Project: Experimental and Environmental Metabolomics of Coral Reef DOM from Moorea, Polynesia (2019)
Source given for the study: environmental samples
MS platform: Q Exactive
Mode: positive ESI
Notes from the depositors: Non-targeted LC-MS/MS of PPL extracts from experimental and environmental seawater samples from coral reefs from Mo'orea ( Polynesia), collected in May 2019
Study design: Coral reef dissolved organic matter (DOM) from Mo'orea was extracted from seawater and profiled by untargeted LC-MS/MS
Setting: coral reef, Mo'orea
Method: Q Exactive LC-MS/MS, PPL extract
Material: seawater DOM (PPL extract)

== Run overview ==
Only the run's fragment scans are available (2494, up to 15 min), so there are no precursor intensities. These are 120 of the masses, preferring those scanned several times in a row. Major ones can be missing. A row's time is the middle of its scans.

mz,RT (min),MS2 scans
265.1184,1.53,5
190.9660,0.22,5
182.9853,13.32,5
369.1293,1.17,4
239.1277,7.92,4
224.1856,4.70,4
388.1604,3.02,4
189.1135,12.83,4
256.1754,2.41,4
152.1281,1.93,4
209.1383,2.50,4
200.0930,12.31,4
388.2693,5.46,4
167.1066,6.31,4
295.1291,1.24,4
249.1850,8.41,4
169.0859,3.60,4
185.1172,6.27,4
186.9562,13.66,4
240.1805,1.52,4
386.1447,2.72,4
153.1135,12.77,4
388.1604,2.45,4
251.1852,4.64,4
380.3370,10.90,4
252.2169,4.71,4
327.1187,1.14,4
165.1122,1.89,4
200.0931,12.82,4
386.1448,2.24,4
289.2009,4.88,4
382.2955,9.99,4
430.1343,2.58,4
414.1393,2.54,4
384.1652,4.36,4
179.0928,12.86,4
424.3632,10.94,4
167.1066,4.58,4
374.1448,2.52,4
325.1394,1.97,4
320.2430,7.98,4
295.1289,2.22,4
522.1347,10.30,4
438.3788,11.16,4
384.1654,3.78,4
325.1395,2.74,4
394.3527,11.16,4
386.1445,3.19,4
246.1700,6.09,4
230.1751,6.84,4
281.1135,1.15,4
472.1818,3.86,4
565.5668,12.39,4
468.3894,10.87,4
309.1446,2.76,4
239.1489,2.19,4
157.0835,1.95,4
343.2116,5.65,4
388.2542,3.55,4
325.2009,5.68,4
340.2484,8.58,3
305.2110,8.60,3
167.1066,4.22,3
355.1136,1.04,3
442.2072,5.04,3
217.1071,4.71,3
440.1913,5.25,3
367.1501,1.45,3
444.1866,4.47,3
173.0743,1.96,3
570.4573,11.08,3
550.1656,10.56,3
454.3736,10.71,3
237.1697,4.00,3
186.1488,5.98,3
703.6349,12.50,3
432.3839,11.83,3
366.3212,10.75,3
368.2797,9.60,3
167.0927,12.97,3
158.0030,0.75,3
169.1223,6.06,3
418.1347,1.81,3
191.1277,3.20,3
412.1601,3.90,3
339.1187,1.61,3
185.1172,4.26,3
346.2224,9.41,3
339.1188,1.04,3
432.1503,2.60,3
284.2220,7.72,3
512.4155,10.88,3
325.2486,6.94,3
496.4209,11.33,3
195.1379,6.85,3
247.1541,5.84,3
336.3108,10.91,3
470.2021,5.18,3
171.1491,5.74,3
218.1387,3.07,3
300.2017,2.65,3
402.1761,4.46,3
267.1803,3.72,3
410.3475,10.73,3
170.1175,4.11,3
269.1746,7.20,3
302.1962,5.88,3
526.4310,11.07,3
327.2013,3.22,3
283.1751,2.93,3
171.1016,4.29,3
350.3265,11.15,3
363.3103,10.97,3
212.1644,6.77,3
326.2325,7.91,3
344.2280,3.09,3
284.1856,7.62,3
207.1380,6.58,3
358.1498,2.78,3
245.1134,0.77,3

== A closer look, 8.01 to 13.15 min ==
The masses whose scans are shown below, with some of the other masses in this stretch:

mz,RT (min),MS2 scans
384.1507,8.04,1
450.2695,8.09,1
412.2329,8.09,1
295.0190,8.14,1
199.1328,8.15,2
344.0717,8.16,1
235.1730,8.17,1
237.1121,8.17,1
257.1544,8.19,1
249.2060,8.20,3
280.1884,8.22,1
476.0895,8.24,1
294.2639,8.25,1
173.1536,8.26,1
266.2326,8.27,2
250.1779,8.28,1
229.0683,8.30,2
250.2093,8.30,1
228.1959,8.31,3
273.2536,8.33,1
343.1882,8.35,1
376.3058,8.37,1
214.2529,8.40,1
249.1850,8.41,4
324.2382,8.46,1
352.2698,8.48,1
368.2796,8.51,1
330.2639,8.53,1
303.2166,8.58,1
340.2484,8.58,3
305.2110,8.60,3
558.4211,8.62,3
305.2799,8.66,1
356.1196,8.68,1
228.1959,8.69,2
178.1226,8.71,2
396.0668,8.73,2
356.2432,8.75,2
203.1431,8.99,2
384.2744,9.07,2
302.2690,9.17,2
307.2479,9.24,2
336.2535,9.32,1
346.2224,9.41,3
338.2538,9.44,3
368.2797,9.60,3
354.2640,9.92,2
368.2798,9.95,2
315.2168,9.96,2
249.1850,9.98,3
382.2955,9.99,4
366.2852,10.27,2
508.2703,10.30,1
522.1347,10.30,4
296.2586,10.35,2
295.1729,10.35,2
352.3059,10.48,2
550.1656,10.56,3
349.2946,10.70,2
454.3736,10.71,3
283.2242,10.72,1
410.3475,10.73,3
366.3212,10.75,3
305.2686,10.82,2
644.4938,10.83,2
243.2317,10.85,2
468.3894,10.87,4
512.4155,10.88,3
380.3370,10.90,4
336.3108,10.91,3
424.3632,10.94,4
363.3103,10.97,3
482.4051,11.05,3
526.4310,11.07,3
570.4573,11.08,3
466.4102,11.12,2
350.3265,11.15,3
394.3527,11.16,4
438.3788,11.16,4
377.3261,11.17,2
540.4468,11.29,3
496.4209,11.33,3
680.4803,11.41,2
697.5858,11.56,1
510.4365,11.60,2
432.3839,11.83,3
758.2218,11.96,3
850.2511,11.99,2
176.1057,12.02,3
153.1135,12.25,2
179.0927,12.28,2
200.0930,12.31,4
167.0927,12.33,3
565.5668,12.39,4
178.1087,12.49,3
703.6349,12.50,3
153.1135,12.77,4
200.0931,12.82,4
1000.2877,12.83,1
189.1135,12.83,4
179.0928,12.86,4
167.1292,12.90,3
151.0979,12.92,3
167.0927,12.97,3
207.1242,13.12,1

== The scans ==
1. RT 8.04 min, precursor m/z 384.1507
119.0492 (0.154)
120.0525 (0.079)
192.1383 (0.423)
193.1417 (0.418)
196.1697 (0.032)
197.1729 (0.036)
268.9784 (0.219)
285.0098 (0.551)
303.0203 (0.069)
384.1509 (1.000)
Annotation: Reads as siloxane background ion. A better scan would help confirm this. Confidence 0.93.

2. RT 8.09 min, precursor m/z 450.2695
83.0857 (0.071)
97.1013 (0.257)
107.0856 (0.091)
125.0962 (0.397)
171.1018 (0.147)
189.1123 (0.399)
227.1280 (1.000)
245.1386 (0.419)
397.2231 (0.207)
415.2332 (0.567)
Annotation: Tentative composition C21H40NO9+.
Peak assignments:
  415.2332 = C21H35O8+
  397.2231 = C21H33O7+
  245.1386 = C12H21O5+
  227.1280 = C12H19O4+
  189.1123 = C9H17O4+
  171.1018 = C9H15O3+
  125.0962 = C8H13O+
  107.0856 = C8H11+
  97.1013 = C7H13+
  83.0857 = C6H11+

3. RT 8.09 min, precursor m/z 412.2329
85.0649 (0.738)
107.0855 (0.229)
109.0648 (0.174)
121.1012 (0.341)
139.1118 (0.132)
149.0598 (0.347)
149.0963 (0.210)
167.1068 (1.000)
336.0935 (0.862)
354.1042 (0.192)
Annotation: Likely formula C21H30O7 ([M+NH4]+, ion C21H34NO7+). Confidence 0.85.
Peak assignments:
  167.1068 = C10H15O2+
  149.0963 = C10H13O+
  149.0598 = C9H9O2+
  139.1118 = C9H15O+
  121.1012 = C9H13+
  109.0648 = C7H9O+
  107.0855 = C8H11+
  85.0649 = C5H9O+

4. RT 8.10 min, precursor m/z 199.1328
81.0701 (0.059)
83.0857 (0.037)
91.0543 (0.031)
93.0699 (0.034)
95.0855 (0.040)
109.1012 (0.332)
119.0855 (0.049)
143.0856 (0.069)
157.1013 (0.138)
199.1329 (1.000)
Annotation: Likely formula C11H18O3 ([M+H]+, ion C11H19O3+). Confidence 0.89.
Peak assignments:
  199.1329 = C11H19O3+ precursor
  119.0855 = C9H11+
  109.1012 = C8H13+
  95.0855 = C7H11+
  93.0699 = C7H9+
  91.0543 = C7H7+
  83.0857 = C6H11+
  81.0701 = C6H9+

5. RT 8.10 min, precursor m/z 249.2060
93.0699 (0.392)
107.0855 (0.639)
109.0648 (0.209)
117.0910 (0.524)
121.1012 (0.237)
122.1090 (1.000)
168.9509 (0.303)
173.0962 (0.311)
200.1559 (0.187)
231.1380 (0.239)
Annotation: Tentative composition C13H29O4+. Confidence 0.52.
Peak assignments:
  121.1012 = C9H13+
  117.0910 = C6H13O2+
  109.0648 = C7H9O+
  107.0855 = C8H11+
  93.0699 = C7H9+

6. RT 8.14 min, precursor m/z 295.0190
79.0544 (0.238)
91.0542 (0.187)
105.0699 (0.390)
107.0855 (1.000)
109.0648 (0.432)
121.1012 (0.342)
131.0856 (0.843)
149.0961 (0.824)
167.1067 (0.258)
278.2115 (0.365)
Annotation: Low-mass fragments fit 91.0542 C7H7+, 79.0544 C6H7+. Often a marker: 91.0542 (benzyl or tropylium); isomers are possible.

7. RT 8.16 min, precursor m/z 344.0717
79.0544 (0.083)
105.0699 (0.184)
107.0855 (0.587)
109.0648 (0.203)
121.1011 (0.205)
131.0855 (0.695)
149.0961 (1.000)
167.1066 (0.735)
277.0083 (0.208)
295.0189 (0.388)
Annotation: Low-mass fragments fit 131.0855 C10H11+, 121.1011 C9H13+, 109.0648 C7H9O+, 107.0855 C8H11+, 105.0699 C8H9+, 79.0544 C6H7+. Ranked ion formulas (unconfirmed): C15H19ClNO4S+ 0.15.

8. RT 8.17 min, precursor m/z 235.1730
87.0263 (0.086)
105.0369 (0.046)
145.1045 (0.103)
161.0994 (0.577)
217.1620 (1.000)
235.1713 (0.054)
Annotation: Likely formula C12H26O2S ([M+H]+, ion C12H27O2S+). Confidence 0.75.
Peak assignments:
  235.1713 = C12H27O2S+ precursor
  217.1620 = C12H25OS+
  161.0994 = C8H17OS+
  145.1045 = C8H17S+
  105.0369 = C4H9OS+
  87.0263 = C4H7S+

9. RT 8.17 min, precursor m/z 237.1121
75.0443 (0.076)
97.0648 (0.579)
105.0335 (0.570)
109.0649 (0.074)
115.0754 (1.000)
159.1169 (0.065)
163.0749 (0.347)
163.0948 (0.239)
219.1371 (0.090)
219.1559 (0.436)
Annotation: Tentative composition C13H17O4+. Confidence 0.75.
Peak assignments:
  163.0749 = C10H11O2+
  159.1169 = C12H15+
  115.0754 = C6H11O2+
  109.0649 = C7H9O+
  105.0335 = C7H5O+
  97.0648 = C6H9O+
  75.0443 = C3H7O2+

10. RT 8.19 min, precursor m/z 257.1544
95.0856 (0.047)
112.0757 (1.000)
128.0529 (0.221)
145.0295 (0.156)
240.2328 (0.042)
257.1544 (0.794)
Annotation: Appears at about the same time as scan 8, and the two masses fit one molecule, C12H26O2S, as [M+H]+ there and [M+Na]+ here. Without that clue: Tentative composition C17H21O2+. May be an in-source fragment. Some main peaks are unassigned, so the spectrum may be mixed.

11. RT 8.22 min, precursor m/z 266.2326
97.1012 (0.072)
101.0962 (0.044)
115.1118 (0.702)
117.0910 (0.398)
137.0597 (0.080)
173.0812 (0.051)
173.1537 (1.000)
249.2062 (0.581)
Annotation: Likely Tri(propylene glycol) butyl ether, CCCCOCC(C)OCC(C)OCC(C)O (C13H28O4, [M+NH4]+). Confidence 0.70.
Peak assignments:
  249.2062 = C13H29O4+
  173.1537 = C10H21O2+
  117.0910 = C6H13O2+
  115.1118 = C7H15O+
  101.0962 = C6H13O+
  97.1012 = C7H13+
Possible structures for C13H28O4 [M+NH4]+ (probability):
  Tri(propylene glycol) butyl ether, CCCCOCC(C)OCC(C)OCC(C)O, p=0.70
  3-[3-(3-butoxypropoxy)propoxy]propan-1-ol, CCCCOCCCOCCCOCCCO, p=0.08
  none of these, p=0.22

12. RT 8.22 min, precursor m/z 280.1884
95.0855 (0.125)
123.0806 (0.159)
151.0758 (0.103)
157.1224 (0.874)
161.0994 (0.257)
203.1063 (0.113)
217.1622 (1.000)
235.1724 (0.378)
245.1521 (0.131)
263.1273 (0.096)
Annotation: Losses from the precursor: H2O + NH3 to 245.1521. Low-mass fragments fit 157.1224 C9H17O2+, 95.0855 C7H11+.

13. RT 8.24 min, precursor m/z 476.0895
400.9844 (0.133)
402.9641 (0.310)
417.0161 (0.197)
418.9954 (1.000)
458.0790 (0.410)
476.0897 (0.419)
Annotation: Losses from the precursor: H2O to 458.0790, C3H9N to 417.0161.

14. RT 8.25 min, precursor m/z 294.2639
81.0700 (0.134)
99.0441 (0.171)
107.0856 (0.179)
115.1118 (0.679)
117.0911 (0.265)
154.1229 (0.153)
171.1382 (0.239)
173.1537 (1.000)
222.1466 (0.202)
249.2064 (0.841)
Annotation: Likely formula C15H32O4 ([M+NH4]+, ion C15H36NO4+). Confidence 0.85.
Peak assignments:
  249.2064 = C13H29O4+
  154.1229 = C9H16NO+
  117.0911 = C6H13O2+
  115.1118 = C7H15O+
  107.0856 = C8H11+
  99.0441 = C5H7O2+
  81.0700 = C6H9+
Possible structures for C15H32O4 [M+NH4]+ (probability):
  1-[2-[2-(2-ethoxypropoxy)propoxy]propoxy]butane, CCCCOCC(C)OCC(C)OCC(C)OCC, p=0.10
  none of these, p=0.90

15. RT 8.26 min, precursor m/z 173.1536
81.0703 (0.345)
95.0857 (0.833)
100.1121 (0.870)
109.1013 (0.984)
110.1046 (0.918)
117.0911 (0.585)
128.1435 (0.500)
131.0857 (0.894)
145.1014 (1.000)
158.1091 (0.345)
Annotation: Losses from the precursor: C4H8 to 117.0911. Low-mass fragments fit 128.1435 C8H18N+, 117.0911 C6H13O2+, 100.1121 C6H14N+.

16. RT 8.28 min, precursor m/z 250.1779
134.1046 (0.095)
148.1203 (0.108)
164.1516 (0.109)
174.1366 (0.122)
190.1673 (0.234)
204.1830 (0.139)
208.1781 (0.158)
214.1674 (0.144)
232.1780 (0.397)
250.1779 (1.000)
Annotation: Ion formula C13H25NNaO2+; adduct and structure open. This ion alone may not settle the call.

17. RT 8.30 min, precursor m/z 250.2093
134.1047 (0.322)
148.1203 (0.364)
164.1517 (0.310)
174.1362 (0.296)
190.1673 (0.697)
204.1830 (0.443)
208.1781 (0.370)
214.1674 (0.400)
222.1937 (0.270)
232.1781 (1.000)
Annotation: Tentative composition C13H29O4+. What was isolated is the M+1 isotope of that ion.

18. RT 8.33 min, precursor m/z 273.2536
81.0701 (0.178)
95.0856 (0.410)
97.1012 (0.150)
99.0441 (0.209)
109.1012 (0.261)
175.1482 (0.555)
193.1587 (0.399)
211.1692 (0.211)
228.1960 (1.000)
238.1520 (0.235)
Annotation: Losses from the precursor: C2H7N to 228.1960. Low-mass fragments fit 109.1012 C8H13+, 97.1012 C7H13+, 95.0856 C7H11+, 81.0701 C6H9+. Ranked ion formulas (unconfirmed): C15H33N2O2+ 0.08.

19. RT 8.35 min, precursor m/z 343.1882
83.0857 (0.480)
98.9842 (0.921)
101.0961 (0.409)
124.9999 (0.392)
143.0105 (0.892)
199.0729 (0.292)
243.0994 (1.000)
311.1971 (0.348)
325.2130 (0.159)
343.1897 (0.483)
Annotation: [M+H]+ of C14H31O7P; best candidate, uncertain: bis(2-butoxyethyl) 2-hydroxyethyl phosphate, CCCCOCCOP(=O)(OCCO)OCCOCCCC. Confidence 0.59.
Peak assignments:
  343.1897 = C14H32O7P+ precursor
  243.0994 = C8H20O6P+
  199.0729 = C6H16O5P+
  143.0105 = C2H8O5P+
  124.9999 = C2H6O4P+
  101.0961 = C6H13O+
  98.9842 = H4O4P+
  83.0857 = C6H11+
Possible structures for C14H31O7P [M+H]+ (probability):
  bis(2-butoxyethyl) 2-hydroxyethyl phosphate, CCCCOCCOP(=O)(OCCO)OCCOCCCC, p=0.59
  CCCCOCCOCCOP(=O)(O)OCCOCCCC (in silico), p=0.05
  none of these, p=0.36

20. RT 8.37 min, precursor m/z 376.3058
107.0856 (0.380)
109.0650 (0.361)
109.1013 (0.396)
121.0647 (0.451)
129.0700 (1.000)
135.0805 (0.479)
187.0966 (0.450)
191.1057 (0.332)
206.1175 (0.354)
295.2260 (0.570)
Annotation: Tentative composition C20H42NO5+. A better scan would help confirm this. Confidence 0.79.
Peak assignments:
  295.2260 = C18H31O3+
  187.0966 = C9H15O4+
  135.0805 = C9H11O+
  129.0700 = C10H9+
  121.0647 = C8H9O+
  109.1013 = C8H13+
  109.0650 = C7H9O+
  107.0856 = C8H11+

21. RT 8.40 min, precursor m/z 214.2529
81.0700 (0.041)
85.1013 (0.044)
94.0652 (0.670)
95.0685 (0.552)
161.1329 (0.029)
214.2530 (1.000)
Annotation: Ion formula C14H32N+; adduct and structure open.

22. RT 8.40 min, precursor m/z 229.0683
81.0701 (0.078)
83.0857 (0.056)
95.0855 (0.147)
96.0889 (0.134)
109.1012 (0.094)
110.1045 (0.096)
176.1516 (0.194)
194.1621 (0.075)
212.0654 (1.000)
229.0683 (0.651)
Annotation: Tentative composition C14H13OS+. Confidence 0.65.
Peak assignments:
  229.0683 = C14H13OS+ precursor
  212.0654 = C14H12S+•
  81.0701 = C6H9+

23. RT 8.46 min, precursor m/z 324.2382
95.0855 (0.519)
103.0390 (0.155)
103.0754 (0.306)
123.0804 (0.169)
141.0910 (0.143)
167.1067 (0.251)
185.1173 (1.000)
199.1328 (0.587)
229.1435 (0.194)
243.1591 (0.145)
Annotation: Likely formula C15H30O6 ([M+NH4]+, ion C15H34NO6+). Confidence 0.90.
Peak assignments:
  243.1591 = C13H23O4+
  229.1435 = C12H21O4+
  167.1067 = C10H15O2+
  141.0910 = C8H13O2+
  123.0804 = C8H11O+
  103.0754 = C5H11O2+
  103.0390 = C4H7O3+
  95.0855 = C7H11+

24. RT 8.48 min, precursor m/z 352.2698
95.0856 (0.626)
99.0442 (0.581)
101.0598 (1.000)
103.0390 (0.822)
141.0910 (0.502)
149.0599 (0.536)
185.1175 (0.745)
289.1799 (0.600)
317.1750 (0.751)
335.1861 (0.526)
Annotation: Low-mass fragments fit 141.0910 C8H13O2+, 103.0390 C4H7O3+, 101.0598 C5H9O2+, 99.0442 C5H7O2+, 95.0856 C7H11+.

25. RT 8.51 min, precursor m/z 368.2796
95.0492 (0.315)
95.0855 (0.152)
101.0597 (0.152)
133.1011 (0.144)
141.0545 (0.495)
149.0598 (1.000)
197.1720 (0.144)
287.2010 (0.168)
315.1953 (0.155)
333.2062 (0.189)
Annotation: Likely formula C21H34O4 ([M+NH4]+, ion C21H38NO4+). Confidence 0.79.
Peak assignments:
  287.2010 = C19H27O2+
  149.0598 = C9H9O2+
  141.0545 = C7H9O3+
  133.1011 = C10H13+
  101.0597 = C5H9O2+
  95.0855 = C7H11+
  95.0492 = C6H7O+

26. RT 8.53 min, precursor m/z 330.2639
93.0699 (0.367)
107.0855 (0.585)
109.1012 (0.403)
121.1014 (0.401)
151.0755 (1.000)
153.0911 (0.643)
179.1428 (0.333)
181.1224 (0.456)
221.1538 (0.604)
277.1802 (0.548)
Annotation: Likely formula C18H32O4 ([M+NH4]+, ion C18H36NO4+). A better scan would help confirm this. Confidence 0.73.
Peak assignments:
  181.1224 = C11H17O2+
  179.1428 = C12H19O+
  153.0911 = C9H13O2+
  151.0755 = C9H11O2+
  121.1014 = C9H13+
  109.1012 = C8H13+
  107.0855 = C8H11+
  93.0699 = C7H9+

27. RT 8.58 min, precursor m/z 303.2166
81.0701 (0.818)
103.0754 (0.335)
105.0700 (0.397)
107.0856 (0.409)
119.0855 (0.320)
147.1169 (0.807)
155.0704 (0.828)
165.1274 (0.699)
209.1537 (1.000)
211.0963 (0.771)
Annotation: Likely formula C16H30O5 ([M+H]+, ion C16H31O5+). Confidence 0.85.
Peak assignments:
  209.1537 = C13H21O2+
  165.1274 = C11H17O+
  155.0704 = C8H11O3+
  147.1169 = C11H15+
  119.0855 = C9H11+
  107.0856 = C8H11+
  105.0700 = C8H9+
  103.0754 = C5H11O2+
  81.0701 = C6H9+

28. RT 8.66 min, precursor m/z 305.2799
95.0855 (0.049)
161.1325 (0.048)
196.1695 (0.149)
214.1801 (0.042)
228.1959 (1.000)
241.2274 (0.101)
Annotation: Tentative composition C16H37N2O3+. This ion alone may not settle the call. Confidence 0.81.
Peak assignments:
  241.2274 = C14H29N2O+
  228.1959 = C13H26NO2+
  161.1325 = C12H17+
  95.0855 = C7H11+

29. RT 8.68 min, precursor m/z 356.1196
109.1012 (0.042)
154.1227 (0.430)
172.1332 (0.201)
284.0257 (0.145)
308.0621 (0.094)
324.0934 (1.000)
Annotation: Tentative composition C13H26NO6S2+. This ion alone may not settle the call. Confidence 0.53.
Peak assignments:
  324.0934 = C12H22NO5S2+
  308.0621 = C11H18NO5S2+
  284.0257 = C8H14NO6S2+
  172.1332 = C9H18NO2+
  154.1227 = C9H16NO+
  109.1012 = C8H13+

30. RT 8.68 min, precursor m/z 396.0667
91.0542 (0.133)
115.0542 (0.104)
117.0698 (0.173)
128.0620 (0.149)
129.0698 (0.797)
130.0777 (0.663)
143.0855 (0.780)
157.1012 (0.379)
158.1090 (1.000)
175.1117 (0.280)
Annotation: Low-mass fragments fit 157.1012 C12H13+, 143.0855 C11H11+, 129.0698 C10H9+, 117.0698 C9H9+, 115.0542 C9H7+, 91.0542 C7H7+. Ranked ion formulas (unconfirmed): C18H19ClNO5S+ 0.15; C11H20NNaO11P+ 0.08.

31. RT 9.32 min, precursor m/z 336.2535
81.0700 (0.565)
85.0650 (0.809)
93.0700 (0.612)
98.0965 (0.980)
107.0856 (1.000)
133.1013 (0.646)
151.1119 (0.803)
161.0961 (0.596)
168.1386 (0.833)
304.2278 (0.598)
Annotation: Ion formula C20H34NO3+; adduct and structure open. Confidence 0.98.
Peak assignments:
  304.2278 = C19H30NO2+
  168.1386 = C10H18NO+
  161.0961 = C11H13O+
  151.1119 = C10H15O+
  133.1013 = C10H13+
  107.0856 = C8H11+
  98.0965 = C6H12N+
  93.0700 = C7H9+
  85.0650 = C5H9O+
  81.0700 = C6H9+

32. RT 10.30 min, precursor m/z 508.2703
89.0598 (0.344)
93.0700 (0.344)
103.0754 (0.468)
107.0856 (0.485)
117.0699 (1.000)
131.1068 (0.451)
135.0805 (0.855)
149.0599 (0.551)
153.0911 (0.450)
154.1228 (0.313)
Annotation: Low-mass fragments fit 154.1228 C9H16NO+, 153.0911 C9H13O2+, 135.0805 C9H11O+, 131.1068 C7H15O2+, 117.0699 C9H9+, 107.0856 C8H11+, 103.0754 C5H11O2+, 93.0700 C7H9+, 89.0598 C4H9O2+. Often a marker: 89.0598 (polyethylene glycol unit); isomers are possible. Ranked ion formulas (unconfirmed): C30H38NO6+ 0.39.

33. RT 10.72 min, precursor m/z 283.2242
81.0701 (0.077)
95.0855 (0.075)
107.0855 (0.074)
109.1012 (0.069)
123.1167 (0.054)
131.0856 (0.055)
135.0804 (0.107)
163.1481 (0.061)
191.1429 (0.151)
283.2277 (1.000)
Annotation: Low-mass fragments fit 81.0701 C6H9+.

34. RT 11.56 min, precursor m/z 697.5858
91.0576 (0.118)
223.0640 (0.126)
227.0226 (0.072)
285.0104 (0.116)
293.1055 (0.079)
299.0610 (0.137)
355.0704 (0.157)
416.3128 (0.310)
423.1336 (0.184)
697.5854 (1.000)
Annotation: No confident match or formula.

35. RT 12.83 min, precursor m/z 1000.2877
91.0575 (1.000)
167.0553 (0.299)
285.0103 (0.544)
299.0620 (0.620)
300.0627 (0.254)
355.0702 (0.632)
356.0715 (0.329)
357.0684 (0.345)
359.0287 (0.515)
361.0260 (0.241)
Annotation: Reads as siloxane background ion. Confidence 0.95.

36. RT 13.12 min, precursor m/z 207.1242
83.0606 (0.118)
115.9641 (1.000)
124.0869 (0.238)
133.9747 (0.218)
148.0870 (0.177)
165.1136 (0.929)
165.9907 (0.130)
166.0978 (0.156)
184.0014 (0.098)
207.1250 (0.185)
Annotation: Ion formula C10H15N4O+; adduct and structure open. Confidence 0.95.
Peak assignments:
  207.1250 = C10H15N4O+ precursor
  166.0978 = C8H12N3O+
  165.1136 = C8H13N4+
  148.0870 = C8H10N3+
  124.0869 = C6H10N3+
  83.0606 = C4H7N2+

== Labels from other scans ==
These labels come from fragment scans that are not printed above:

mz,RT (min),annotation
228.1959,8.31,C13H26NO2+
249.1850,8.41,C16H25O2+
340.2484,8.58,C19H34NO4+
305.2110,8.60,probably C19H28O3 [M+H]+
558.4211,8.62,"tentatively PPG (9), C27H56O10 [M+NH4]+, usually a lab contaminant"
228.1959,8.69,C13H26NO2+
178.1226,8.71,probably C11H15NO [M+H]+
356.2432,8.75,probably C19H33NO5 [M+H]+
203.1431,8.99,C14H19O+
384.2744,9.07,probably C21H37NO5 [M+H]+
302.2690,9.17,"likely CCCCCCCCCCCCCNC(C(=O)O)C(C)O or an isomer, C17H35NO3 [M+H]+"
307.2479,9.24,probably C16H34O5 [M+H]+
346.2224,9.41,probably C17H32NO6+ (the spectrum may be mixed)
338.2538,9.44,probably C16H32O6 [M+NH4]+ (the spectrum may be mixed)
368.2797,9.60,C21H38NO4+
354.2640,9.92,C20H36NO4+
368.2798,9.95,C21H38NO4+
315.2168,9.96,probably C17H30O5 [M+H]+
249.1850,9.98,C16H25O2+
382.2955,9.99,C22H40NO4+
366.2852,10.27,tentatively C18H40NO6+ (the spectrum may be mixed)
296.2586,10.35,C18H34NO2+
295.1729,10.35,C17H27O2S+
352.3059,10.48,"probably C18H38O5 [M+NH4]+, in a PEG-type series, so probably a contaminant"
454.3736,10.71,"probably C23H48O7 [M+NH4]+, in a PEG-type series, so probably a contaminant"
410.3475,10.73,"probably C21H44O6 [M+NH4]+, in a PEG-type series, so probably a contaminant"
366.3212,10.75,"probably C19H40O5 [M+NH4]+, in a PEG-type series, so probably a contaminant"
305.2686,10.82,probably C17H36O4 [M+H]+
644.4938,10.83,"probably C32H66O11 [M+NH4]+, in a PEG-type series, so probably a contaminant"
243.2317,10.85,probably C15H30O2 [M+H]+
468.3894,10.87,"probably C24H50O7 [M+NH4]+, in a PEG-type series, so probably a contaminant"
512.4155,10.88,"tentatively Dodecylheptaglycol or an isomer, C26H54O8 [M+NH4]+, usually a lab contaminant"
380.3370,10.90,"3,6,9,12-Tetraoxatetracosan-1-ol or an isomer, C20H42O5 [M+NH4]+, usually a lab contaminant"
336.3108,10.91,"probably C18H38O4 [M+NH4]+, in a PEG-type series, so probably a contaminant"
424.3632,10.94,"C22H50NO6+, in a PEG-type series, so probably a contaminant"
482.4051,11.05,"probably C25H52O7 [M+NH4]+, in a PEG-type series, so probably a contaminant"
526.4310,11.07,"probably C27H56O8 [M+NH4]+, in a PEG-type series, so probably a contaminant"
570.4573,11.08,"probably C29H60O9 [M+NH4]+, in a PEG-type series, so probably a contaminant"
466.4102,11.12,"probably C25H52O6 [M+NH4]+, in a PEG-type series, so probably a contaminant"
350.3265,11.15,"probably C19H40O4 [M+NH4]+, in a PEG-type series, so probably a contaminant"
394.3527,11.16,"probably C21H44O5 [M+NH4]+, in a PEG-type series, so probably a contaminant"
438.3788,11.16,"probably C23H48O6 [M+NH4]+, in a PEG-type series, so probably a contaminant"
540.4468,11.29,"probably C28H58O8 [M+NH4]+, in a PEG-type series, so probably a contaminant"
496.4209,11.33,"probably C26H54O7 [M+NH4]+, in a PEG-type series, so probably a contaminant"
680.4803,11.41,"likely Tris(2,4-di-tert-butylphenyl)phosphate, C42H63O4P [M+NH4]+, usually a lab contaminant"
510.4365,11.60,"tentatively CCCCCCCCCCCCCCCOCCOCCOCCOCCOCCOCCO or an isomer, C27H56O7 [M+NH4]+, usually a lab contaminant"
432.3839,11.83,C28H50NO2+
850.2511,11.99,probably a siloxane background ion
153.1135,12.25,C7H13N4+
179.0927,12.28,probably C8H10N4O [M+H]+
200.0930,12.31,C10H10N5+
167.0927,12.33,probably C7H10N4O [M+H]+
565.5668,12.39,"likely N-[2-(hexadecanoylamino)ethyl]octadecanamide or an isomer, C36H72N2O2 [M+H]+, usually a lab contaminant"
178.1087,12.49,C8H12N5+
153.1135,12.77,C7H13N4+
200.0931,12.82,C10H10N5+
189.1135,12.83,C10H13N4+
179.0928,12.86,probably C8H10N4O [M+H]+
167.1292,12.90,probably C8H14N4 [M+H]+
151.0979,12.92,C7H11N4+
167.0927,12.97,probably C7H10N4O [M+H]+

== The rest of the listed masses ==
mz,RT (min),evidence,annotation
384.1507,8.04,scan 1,probably a siloxane background ion
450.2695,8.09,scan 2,tentatively C21H40NO9+
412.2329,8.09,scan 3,probably C21H30O7 [M+NH4]+
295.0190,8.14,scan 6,unassigned
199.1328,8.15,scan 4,probably C11H18O3 [M+H]+
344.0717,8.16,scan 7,unassigned
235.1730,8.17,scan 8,probably C12H26O2S [M+H]+
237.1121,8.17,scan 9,tentatively C13H17O4+
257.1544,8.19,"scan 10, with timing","tentatively C17H21O2+ (the spectrum may be mixed), though it may just be [M+Na]+ of the molecule that gives 235.1730 (C12H26O2S)"
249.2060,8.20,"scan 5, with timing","probably [M+H]+ of the molecule that gives 266.2326 (likely Tri(propylene glycol) butyl ether), usually a lab contaminant"
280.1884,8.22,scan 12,unassigned
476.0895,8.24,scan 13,unassigned
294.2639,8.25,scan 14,probably C15H32O4 [M+NH4]+
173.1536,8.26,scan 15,unassigned
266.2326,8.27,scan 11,"likely Tri(propylene glycol) butyl ether, C13H28O4 [M+NH4]+, usually a lab contaminant"
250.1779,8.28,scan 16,probably C13H25NNaO2+
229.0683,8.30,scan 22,tentatively C14H13OS+
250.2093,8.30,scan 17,perhaps an isotope peak of C13H29O4+
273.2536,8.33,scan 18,unassigned
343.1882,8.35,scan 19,"tentatively bis(2-butoxyethyl) 2-hydroxyethyl phosphate, C14H31O7P [M+H]+, usually a lab contaminant"
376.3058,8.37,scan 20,tentatively C20H42NO5+
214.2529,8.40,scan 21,probably C14H32N+
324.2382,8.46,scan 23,probably C15H30O6 [M+NH4]+
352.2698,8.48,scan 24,unassigned
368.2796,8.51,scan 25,probably C21H34O4 [M+NH4]+
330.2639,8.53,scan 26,probably C18H32O4 [M+NH4]+
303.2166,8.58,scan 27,probably C16H30O5 [M+H]+
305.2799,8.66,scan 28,tentatively C16H37N2O3+
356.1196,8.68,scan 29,tentatively C13H26NO6S2+
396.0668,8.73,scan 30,unassigned
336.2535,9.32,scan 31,C20H34NO3+
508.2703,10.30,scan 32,unassigned
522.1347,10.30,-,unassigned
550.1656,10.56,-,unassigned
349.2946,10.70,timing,"probably [M+H]+ of the molecule that gives 366.3212 (C19H40O5), in a PEG-type series, so probably a contaminant"
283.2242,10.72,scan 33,unassigned
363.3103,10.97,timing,"probably [M+H]+ of the molecule that gives 380.3370 (3,6,9,12-Tetraoxatetracosan-1-ol or an isomer), usually a lab contaminant"
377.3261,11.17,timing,"probably [M+H]+ of the molecule that gives 394.3527 (C21H44O5), in a PEG-type series, so probably a contaminant"
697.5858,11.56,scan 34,unassigned
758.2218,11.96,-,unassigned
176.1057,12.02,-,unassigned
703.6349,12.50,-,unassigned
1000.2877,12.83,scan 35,probably a siloxane background ion
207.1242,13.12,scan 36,C10H15N4O+

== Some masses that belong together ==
- At 8.27 min, 2 masses probably come from one molecule, likely Tri(propylene glycol) butyl ether (C13H28O4), usually a lab contaminant: 266.2326 [M+NH4]+ and 249.2060 [M+H]+.
- At 10.75 min, 2 masses probably come from one molecule, C19H40O5, in a PEG-type series, so probably a contaminant: 366.3212 [M+NH4]+ and 349.2946 [M+H]+.
- At 10.90 min, 2 masses probably come from one molecule, 3,6,9,12-Tetraoxatetracosan-1-ol or an isomer (C20H42O5), usually a lab contaminant: 380.3370 [M+NH4]+ and 363.3103 [M+H]+.
- At 11.16 min, 2 masses probably come from one molecule, C21H44O5, in a PEG-type series, so probably a contaminant: 394.3527 [M+NH4]+ and 377.3261 [M+H]+.